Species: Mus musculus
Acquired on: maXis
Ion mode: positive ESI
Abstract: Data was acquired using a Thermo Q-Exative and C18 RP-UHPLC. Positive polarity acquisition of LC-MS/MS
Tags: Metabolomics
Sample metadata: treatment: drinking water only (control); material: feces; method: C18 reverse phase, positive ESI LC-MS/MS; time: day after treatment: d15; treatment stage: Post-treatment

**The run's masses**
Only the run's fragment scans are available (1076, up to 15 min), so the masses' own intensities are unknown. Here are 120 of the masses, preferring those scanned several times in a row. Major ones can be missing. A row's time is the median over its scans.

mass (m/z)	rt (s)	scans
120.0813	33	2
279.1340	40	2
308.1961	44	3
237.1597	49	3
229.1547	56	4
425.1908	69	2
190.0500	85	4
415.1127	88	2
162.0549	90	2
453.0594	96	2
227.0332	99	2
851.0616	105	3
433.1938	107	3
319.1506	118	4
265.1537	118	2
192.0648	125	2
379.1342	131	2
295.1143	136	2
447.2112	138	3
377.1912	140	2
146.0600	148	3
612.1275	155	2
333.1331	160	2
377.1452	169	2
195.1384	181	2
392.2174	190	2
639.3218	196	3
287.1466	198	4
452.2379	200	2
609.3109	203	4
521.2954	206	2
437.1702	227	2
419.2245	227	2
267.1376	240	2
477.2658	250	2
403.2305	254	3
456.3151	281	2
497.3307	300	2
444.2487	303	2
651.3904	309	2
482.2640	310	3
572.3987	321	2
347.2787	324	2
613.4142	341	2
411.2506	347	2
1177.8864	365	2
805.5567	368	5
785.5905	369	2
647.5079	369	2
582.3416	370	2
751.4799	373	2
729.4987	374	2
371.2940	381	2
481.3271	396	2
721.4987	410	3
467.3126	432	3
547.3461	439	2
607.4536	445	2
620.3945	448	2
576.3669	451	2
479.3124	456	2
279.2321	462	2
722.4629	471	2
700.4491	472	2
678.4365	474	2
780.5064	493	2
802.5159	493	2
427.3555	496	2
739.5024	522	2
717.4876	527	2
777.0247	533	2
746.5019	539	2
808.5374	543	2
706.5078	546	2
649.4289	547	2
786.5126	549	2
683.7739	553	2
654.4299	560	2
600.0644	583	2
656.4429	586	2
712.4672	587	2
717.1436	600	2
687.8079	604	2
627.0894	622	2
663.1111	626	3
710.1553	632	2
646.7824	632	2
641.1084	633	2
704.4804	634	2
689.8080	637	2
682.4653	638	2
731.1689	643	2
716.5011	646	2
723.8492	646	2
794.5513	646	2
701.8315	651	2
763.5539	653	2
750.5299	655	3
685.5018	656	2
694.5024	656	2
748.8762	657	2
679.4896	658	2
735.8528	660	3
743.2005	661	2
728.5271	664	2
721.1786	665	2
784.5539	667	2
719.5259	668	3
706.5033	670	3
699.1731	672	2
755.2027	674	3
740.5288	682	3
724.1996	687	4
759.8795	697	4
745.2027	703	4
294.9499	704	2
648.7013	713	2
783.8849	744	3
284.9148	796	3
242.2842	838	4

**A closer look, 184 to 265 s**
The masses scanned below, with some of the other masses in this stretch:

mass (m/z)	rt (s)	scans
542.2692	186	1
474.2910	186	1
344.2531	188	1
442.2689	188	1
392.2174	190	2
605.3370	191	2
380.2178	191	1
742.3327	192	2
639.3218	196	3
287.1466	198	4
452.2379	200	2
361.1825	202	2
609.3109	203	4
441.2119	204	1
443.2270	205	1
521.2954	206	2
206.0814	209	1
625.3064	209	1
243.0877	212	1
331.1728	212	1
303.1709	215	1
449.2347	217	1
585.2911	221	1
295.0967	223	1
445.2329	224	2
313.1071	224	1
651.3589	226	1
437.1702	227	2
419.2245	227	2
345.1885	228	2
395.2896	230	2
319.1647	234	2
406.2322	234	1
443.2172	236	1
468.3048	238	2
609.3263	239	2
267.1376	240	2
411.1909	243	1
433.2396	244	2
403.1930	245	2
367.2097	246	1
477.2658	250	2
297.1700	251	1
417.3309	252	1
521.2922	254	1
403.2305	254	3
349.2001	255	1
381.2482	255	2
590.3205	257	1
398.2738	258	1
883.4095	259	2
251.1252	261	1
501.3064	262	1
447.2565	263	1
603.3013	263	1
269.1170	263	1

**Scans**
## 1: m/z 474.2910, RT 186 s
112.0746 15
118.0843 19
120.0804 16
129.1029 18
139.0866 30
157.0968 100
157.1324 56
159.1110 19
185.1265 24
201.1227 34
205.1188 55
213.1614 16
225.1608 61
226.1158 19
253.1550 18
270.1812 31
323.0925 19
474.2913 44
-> Best ion formula, uncertain: C21H40N5O7+. The call may need more than this one scan.
Assigned peaks: 120.0804 C8H10N+; 129.1029 C6H13N2O+; 139.0866 C7H11N2O+; 157.0968 C7H13N2O2+; 201.1227 C9H17N2O3+; 205.1188 C8H17N2O4+; 225.1608 C12H21N2O2+; 253.1550 C13H21N2O3+; 270.1812 C13H24N3O3+; 474.2913 precursor

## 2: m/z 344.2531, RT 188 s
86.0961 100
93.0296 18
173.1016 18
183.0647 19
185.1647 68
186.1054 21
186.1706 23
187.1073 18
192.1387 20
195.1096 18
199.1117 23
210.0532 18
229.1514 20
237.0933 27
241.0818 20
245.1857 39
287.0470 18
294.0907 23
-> The ion is C17H34N3O4+. This scan alone may not settle the call.

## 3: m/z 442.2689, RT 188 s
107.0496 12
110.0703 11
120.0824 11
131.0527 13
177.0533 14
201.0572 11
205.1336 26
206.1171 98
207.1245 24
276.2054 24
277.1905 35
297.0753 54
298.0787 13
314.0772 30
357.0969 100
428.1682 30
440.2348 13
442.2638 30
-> Best ion formula, uncertain: C25H36N3O4+.
Possible structures for C25H35N3O4 [M+H]+ (probability): NCCCCN(CCCNC(=O)CCc1ccc(O)cc1)C(=O)CCc1ccc(O)cc1 (in silico), p=0.12; O=C(CCc1ccc(O)cc1)NCCCCNCCCNC(=O)CCc1ccc(O)cc1 (in silico), p=0.03; other, p=0.85
Assigned peaks: 107.0496 C7H7O+; 110.0703 C5H8N3+; 177.0533 C8H7N3O2+•; 205.1336 C12H17N2O+; 206.1171 C12H16NO2+; 207.1245 C12H17NO2+•; 276.2054 C16H26N3O+ (loss of C9H10O3); 277.1905 C16H25N2O2+ (loss of C9H11NO2)

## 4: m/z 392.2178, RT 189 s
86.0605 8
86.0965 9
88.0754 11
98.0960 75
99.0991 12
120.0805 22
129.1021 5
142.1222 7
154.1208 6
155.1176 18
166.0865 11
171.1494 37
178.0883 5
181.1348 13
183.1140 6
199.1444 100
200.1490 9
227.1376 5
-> Best ion formula, uncertain: C20H30N3O5+.
Assigned peaks: 86.0605 C4H8NO+; 86.0965 C5H12N+; 88.0754 C4H10NO+; 98.0960 C6H12N+; 120.0805 C8H10N+; 129.1021 C6H13N2O+; 142.1222 C8H16NO+; 155.1176 C8H15N2O+; 166.0865 C9H12NO2+; 171.1494 C9H19N2O+; 199.1444 C10H19N2O2+ (loss of C10H11NO3); 227.1376 C11H19N2O3+ (loss of C9H11NO2)

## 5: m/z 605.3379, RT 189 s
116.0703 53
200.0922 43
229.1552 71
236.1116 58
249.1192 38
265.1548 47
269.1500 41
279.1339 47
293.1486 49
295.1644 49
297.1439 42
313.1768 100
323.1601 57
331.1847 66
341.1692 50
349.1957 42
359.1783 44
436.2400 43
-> C27H49N4O11+; most likely C27H48N4O11 as [M+H]+. No structure assigned. Likely class: Carboxylic acids and derivatives.
Assigned peaks: 116.0703 C5H10NO2+; 200.0922 C9H14NO4+; 229.1552 C11H21N2O3+; 249.1192 C8H17N4O5+; 265.1548 C14H21N2O3+; 269.1500 C13H21N2O4+; 279.1339 C14H19N2O4+; 293.1486 C15H21N2O4+; 295.1644 C15H23N2O4+; 297.1439 C14H21N2O5+; 313.1768 C15H25N2O5+; 323.1601 C16H23N2O5+; 331.1847 C15H27N2O6+; 341.1692 C16H25N2O6+; 349.1957 C15H29N2O7+; 359.1783 C11H27N4O9+

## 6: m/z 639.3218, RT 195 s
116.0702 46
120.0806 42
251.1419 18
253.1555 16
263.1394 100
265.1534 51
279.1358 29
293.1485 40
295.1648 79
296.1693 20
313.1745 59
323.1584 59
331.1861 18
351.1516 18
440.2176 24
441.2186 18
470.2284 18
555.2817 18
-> Best ion formula, uncertain: C30H47N4O11+.
Possible structures for C30H46N4O11 [M+H]+ (probability): CC(C)CC(NC(=O)C(NCC(=O)C(O)C(O)C(O)CO)C(C)O)C(=O)NC(Cc1ccccc1)C(=O)N1CCCC1C(=O)O (in silico), p=0.14; other, p=0.86
Assigned peaks: 116.0702 C5H10NO2+; 120.0806 C8H10N+; 251.1419 C18H19O+; 253.1555 C13H21N2O3+; 263.1394 C14H19N2O3+; 265.1534 C14H21N2O3+; 279.1358 C17H17N3O+•; 293.1485 C15H21N2O4+; 295.1648 C15H23N2O4+; 313.1745 C15H25N2O5+; 323.1584 C16H23N2O5+; 331.1861 C15H27N2O6+; 351.1516 C12H23N4O8+; 441.2186 C16H33N4O10+ (loss of C14H14O)

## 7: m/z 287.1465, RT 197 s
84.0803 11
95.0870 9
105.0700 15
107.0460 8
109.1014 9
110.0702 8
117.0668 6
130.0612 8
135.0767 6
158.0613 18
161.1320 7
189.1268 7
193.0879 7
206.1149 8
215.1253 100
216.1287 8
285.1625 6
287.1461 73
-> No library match. No confident formula. Fragments with one fitting formula: 161.1320 C12H17+, 109.1014 C8H13+, 105.0700 C8H9+, 84.0803 C5H10N+.

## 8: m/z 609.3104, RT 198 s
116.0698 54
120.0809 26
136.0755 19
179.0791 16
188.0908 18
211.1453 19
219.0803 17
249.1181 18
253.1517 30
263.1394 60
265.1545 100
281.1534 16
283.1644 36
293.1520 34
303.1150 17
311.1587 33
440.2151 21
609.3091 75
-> C29H45N4O10+; most likely C29H44N4O10 as [M+H]+. No structure assigned. This scan alone may not settle the call.
Assigned peaks: 116.0698 C5H10NO2+; 120.0809 C8H10N+; 136.0755 C8H10NO+; 188.0908 C8H14NO4+; 211.1453 C11H19N2O2+; 219.0803 C16H11O+; 249.1181 C8H17N4O5+; 263.1394 C14H19N2O3+; 265.1545 C14H21N2O3+; 281.1534 C19H21O2+; 283.1644 C14H23N2O4+; 311.1587 C15H23N2O5+; 440.2151 C21H32N2O8+•; 609.3091 precursor

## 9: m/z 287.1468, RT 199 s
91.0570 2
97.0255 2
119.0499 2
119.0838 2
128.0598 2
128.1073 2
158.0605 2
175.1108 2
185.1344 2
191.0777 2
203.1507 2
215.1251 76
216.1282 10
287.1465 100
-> C12H24NaO6+; most likely C12H24O6 as [M+Na]+. No structure assigned. Likely class: Carboxylic acids and derivatives. This scan alone may not settle the call.
Possible structures for C12H24O6 [M+Na]+ (probability): 3-[2-[2-(2-propoxyethoxy)ethoxy]ethoxy]propanoic acid, CCCOCCOCCOCCOCCC(=O)O, p=0.21; CC(O)COC(C)COC(C)COC(C)C(=O)O (in silico), p=0.04; other, p=0.75
Assigned peaks: 215.1251 C9H20NaO4+ (loss of C3H4O2); 287.1465 precursor

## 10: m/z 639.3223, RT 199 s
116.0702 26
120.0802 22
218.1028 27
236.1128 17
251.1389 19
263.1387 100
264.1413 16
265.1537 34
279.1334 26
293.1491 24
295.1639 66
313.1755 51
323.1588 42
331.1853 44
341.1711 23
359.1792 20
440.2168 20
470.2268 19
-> Best ion formula, uncertain: C30H47N4O11+.
Possible structures for C30H46N4O11 [M+H]+ (probability): CC(C)CC(NC(=O)C(NCC(=O)C(O)C(O)C(O)CO)C(C)O)C(=O)NC(Cc1ccccc1)C(=O)N1CCCC1C(=O)O (in silico), p=0.14; other, p=0.86
Assigned peaks: 116.0702 C5H10NO2+; 120.0802 C8H10N+; 218.1028 C9H16NO5+; 236.1128 C9H18NO6+; 251.1389 C13H19N2O3+; 263.1387 C14H19N2O3+; 265.1537 C14H21N2O3+; 279.1334 C14H19N2O4+; 293.1491 C15H21N2O4+; 295.1639 C15H23N2O4+; 313.1755 C15H25N2O5+; 323.1588 C16H23N2O5+; 331.1853 C15H27N2O6+; 341.1711 C16H25N2O6+

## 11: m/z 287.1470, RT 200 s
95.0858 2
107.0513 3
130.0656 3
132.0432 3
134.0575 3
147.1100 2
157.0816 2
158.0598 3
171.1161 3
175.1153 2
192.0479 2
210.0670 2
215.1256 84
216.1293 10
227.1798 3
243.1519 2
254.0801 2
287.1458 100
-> C12H24NaO6+; most likely C12H24O6 as [M+Na]+. No structure assigned. This scan alone may not settle the call.
Possible structures for C12H24O6 [M+Na]+ (probability): 3-[2-[2-(2-propoxyethoxy)ethoxy]ethoxy]propanoic acid, CCCOCCOCCOCCOCCC(=O)O, p=0.23; CC(O)COC(C)COC(C)COC(C)C(=O)O (in silico), p=0.04; CC(C)OCCOCCOCCOCCC(=O)O, p=0.03; other, p=0.70
Assigned peaks: 215.1256 C9H20NaO4+ (loss of C3H4O2); 287.1458 precursor

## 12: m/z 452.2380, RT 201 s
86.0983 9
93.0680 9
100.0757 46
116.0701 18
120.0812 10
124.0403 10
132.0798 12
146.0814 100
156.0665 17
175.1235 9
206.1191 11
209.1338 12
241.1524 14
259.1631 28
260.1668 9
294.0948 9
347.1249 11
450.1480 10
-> Best ion formula, uncertain: C22H34N3O7+. This scan alone may not settle the call.
Assigned peaks: 100.0757 C5H10NO+; 116.0701 C5H10NO2+; 120.0812 C8H10N+; 124.0403 C6H6NO2+; 132.0798 C9H10N+; 146.0814 C6H12NO3+; 156.0665 C7H10NO3+; 175.1235 C11H15N2+; 209.1338 C16H17+

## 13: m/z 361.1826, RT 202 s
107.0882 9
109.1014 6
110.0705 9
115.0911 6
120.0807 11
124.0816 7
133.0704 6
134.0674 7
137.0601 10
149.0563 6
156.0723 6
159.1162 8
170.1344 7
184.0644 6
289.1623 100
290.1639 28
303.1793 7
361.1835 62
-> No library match. No confident formula. Fragments with one fitting formula: 159.1162 C12H15+, 120.0807 C8H10N+, 110.0705 C5H8N3+, 109.1014 C8H13+.

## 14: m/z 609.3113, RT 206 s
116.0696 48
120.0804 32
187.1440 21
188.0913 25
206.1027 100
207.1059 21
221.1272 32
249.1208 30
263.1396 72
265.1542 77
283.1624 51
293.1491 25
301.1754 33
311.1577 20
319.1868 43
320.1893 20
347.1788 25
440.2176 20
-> C29H45N4O10+; most likely C29H44N4O10 as [M+H]+. No structure assigned.
Assigned peaks: 116.0696 C5H10NO2+; 120.0804 C8H10N+; 187.1440 C9H19N2O2+; 188.0913 C8H14NO4+; 206.1027 C8H16NO5+; 221.1272 C12H17N2O2+; 263.1396 C14H19N2O3+; 265.1542 C14H21N2O3+; 293.1491 C15H21N2O4+; 301.1754 C14H25N2O5+; 319.1868 C14H27N2O6+

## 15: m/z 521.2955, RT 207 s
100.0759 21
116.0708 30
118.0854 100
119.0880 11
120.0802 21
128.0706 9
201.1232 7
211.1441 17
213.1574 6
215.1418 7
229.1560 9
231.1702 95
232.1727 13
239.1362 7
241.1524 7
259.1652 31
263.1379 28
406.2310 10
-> Best ion formula, uncertain: C26H41N4O7+.
Assigned peaks: 100.0759 C5H10NO+; 116.0708 C5H10NO2+; 118.0854 C5H12NO2+; 120.0802 C8H10N+; 128.0706 C6H10NO2+; 201.1232 C9H17N2O3+; 211.1441 C11H19N2O2+; 229.1560 C11H21N2O3+; 231.1702 C11H23N2O3+; 259.1652 C12H23N2O4+; 263.1379 C14H19N2O3+; 406.2310 C21H32N3O5+ (loss of C5H9NO2)

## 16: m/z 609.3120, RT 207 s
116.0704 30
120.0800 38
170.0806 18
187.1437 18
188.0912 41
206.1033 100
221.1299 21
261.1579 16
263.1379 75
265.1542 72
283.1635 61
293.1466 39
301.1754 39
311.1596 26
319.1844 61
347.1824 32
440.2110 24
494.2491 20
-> C29H45N4O10+; most likely C29H44N4O10 as [M+H]+. No structure assigned. Likely class: Carboxylic acids and derivatives.
Assigned peaks: 116.0704 C5H10NO2+; 120.0800 C8H10N+; 170.0806 C8H12NO3+; 187.1437 C9H19N2O2+; 188.0912 C8H14NO4+; 206.1033 C8H16NO5+; 221.1299 C12H17N2O2+; 261.1579 C15H21N2O2+; 263.1379 C14H19N2O3+; 265.1542 C14H21N2O3+; 283.1635 C14H23N2O4+; 293.1466 C10H21N4O6+; 301.1754 C14H25N2O5+; 311.1596 C15H23N2O5+; 319.1844 C14H27N2O6+; 347.1824 C15H27N2O7+; 494.2491 C24H36N3O8+ (loss of C5H9NO2)

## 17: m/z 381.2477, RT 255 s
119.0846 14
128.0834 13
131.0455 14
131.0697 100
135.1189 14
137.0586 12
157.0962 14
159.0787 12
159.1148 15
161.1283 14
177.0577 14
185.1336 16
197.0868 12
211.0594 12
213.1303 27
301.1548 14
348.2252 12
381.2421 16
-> Best ion formula, uncertain: C18H37O8+. Another ion of the same compound would help confirm this. Much of the strong signal is not assigned to this ion.

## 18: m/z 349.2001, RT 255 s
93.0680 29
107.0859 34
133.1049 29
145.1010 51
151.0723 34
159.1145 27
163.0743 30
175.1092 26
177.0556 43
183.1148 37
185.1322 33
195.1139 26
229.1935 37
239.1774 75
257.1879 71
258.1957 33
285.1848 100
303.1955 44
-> C20H29O5+; most likely C20H28O5 as [M+H]+. No structure assigned.

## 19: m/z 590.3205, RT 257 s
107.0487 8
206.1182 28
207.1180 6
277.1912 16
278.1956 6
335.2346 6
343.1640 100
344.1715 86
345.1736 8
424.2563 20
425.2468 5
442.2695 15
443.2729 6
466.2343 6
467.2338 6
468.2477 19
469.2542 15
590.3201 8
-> C34H44N3O6+; most likely C34H43N3O6 as [M+H]+. No structure assigned. This scan alone may not settle the call.
Possible structures for C34H43N3O6 [M+H]+ (probability): O=C(CCc1ccc(O)cc1)NCCCCN(CCCNC(=O)CCc1ccc(O)cc1)C(=O)CCc1ccc(O)cc1 (in silico), p=0.16; other, p=0.84
Assigned peaks: 107.0487 C7H7O+; 206.1182 C12H16NO2+; 207.1180 C16H15+; 277.1912 C16H25N2O2+; 343.1640 C19H23N2O4+; 344.1715 C19H24N2O4+•; 424.2563 C22H36N2O6+•; 425.2468 C30H33O2+ (loss of C4H11N3O4); 442.2695 C25H36N3O4+ (loss of C9H8O2); 468.2477 C26H34N3O5+ (loss of C8H10O); 590.3201 precursor

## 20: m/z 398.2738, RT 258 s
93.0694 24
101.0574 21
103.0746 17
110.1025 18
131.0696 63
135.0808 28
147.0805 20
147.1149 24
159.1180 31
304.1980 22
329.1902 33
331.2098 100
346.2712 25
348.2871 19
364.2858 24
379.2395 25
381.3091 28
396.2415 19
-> Best ion formula, uncertain: C18H40NO8+. Another ion of the same compound would help confirm this.

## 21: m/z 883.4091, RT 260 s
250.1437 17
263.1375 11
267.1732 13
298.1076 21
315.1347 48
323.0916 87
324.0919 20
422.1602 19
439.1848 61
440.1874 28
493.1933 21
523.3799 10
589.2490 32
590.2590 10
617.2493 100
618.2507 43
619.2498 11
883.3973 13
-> [M+H]+ of C49H54N8O8; best candidate, uncertain: Velpatasvir, COCC1CC(c2ncc(-c3ccc4c(c3)COc3cc5c(ccc6nc(C7CCC(C)N7C(=O)C(NC(=O)OC)C(C)C)[nH]c65)cc3-4)[nH]2)N(C(=O)C(NC(=O)OC)c2ccccc2)C1. Another ion of the same compound would help confirm this.
Assigned peaks: 250.1437 C14H20NO3+; 267.1732 C19H23O+

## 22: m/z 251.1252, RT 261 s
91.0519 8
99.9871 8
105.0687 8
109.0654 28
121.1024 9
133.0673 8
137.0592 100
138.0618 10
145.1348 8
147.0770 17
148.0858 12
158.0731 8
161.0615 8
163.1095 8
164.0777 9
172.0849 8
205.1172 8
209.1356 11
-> Best ion formula, uncertain: C12H20NaO4+.
Assigned peaks: 109.0654 C7H9O+ (loss of C5H11NaO3); 137.0592 C8H9O2+; 147.0770 C8H12NaO+ (loss of C4H8O3); 163.1095 C9H16NaO+ (loss of C3H4O3)

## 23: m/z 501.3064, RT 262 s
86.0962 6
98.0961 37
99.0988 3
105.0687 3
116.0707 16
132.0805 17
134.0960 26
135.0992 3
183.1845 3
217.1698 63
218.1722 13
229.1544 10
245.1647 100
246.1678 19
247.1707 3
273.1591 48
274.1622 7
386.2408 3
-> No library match. No confident formula. Fragments with one fitting formula: 134.0960 C9H12N+, 132.0805 C9H10N+, 116.0707 C5H10NO2+, 98.0961 C6H12N+, 86.0962 C5H12N+.

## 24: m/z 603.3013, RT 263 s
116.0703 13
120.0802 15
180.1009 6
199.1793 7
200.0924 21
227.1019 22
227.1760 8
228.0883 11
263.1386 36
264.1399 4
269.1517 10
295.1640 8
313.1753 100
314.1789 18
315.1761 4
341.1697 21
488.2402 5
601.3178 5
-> Best ion formula, uncertain: C30H43N4O9+.
Assigned peaks: 116.0703 C5H10NO2+; 120.0802 C8H10N+; 180.1009 C10H14NO2+; 199.1793 C11H23N2O+; 200.0924 C9H14NO4+; 227.1019 C10H15N2O4+; 227.1760 C12H23N2O2+; 228.0883 C13H12N2O2+•; 263.1386 C14H19N2O3+; 295.1640 C15H23N2O4+; 313.1753 C15H25N2O5+; 341.1697 C16H25N2O6+; 488.2402 C25H34N3O7+ (loss of C5H9NO2)

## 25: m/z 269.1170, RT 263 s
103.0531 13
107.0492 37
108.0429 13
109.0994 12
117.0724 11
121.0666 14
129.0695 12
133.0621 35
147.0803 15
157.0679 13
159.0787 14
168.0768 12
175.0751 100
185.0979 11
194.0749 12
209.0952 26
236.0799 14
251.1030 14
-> The ion is C17H17O3+.

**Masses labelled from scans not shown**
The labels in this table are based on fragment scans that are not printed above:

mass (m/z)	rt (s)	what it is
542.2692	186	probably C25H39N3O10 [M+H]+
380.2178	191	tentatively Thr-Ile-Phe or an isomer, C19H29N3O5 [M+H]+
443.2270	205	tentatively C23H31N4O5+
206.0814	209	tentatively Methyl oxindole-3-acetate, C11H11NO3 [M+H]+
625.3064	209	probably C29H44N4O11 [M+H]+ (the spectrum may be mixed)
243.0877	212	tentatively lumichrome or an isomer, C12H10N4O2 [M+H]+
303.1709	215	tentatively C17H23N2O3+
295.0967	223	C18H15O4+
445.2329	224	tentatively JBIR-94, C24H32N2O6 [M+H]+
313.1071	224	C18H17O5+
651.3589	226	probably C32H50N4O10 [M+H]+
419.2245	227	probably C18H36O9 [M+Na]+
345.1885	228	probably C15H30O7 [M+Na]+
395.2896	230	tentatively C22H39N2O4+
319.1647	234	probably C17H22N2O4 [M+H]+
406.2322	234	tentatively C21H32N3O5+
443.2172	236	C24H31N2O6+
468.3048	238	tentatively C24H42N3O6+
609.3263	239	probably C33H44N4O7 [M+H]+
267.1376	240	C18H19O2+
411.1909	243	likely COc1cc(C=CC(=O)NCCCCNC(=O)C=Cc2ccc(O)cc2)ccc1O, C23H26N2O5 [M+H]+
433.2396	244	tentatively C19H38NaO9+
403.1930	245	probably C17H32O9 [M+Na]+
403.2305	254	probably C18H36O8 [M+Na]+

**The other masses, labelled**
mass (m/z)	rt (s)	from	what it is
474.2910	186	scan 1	tentatively C21H40N5O7+
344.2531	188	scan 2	probably C17H34N3O4+
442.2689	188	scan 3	tentatively C25H36N3O4+
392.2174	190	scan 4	tentatively C20H30N3O5+
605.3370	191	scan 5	probably C27H48N4O11 [M+H]+
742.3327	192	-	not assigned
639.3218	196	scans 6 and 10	tentatively C30H47N4O11+
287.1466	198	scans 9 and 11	probably C12H24O6 [M+Na]+
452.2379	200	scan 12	tentatively C22H34N3O7+
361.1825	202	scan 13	not assigned
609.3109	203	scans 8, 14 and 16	probably C29H44N4O10 [M+H]+
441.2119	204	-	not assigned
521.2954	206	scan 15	tentatively C26H41N4O7+
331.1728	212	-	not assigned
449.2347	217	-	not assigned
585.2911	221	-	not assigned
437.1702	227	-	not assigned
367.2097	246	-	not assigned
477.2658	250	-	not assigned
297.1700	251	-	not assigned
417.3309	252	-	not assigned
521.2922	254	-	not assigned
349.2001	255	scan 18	probably C20H28O5 [M+H]+
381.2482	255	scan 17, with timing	probably [M+H]+ of the molecule that gives 403.2305 (C18H36O8)
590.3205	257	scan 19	probably C34H43N3O6 [M+H]+
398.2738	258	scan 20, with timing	probably [M+NH4]+ of the molecule that gives 403.2305 (C18H36O8)
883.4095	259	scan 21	tentatively Velpatasvir, C49H54N8O8 [M+H]+
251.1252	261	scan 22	tentatively C12H20NaO4+
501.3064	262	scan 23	not assigned
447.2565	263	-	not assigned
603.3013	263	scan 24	tentatively C30H43N4O9+
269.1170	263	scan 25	probably C17H17O3+

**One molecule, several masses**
- At 254 s, 3 masses probably come from one molecule, C18H36O8: 403.2305 [M+Na]+, 381.2482 [M+H]+ and 398.2738 [M+NH4]+.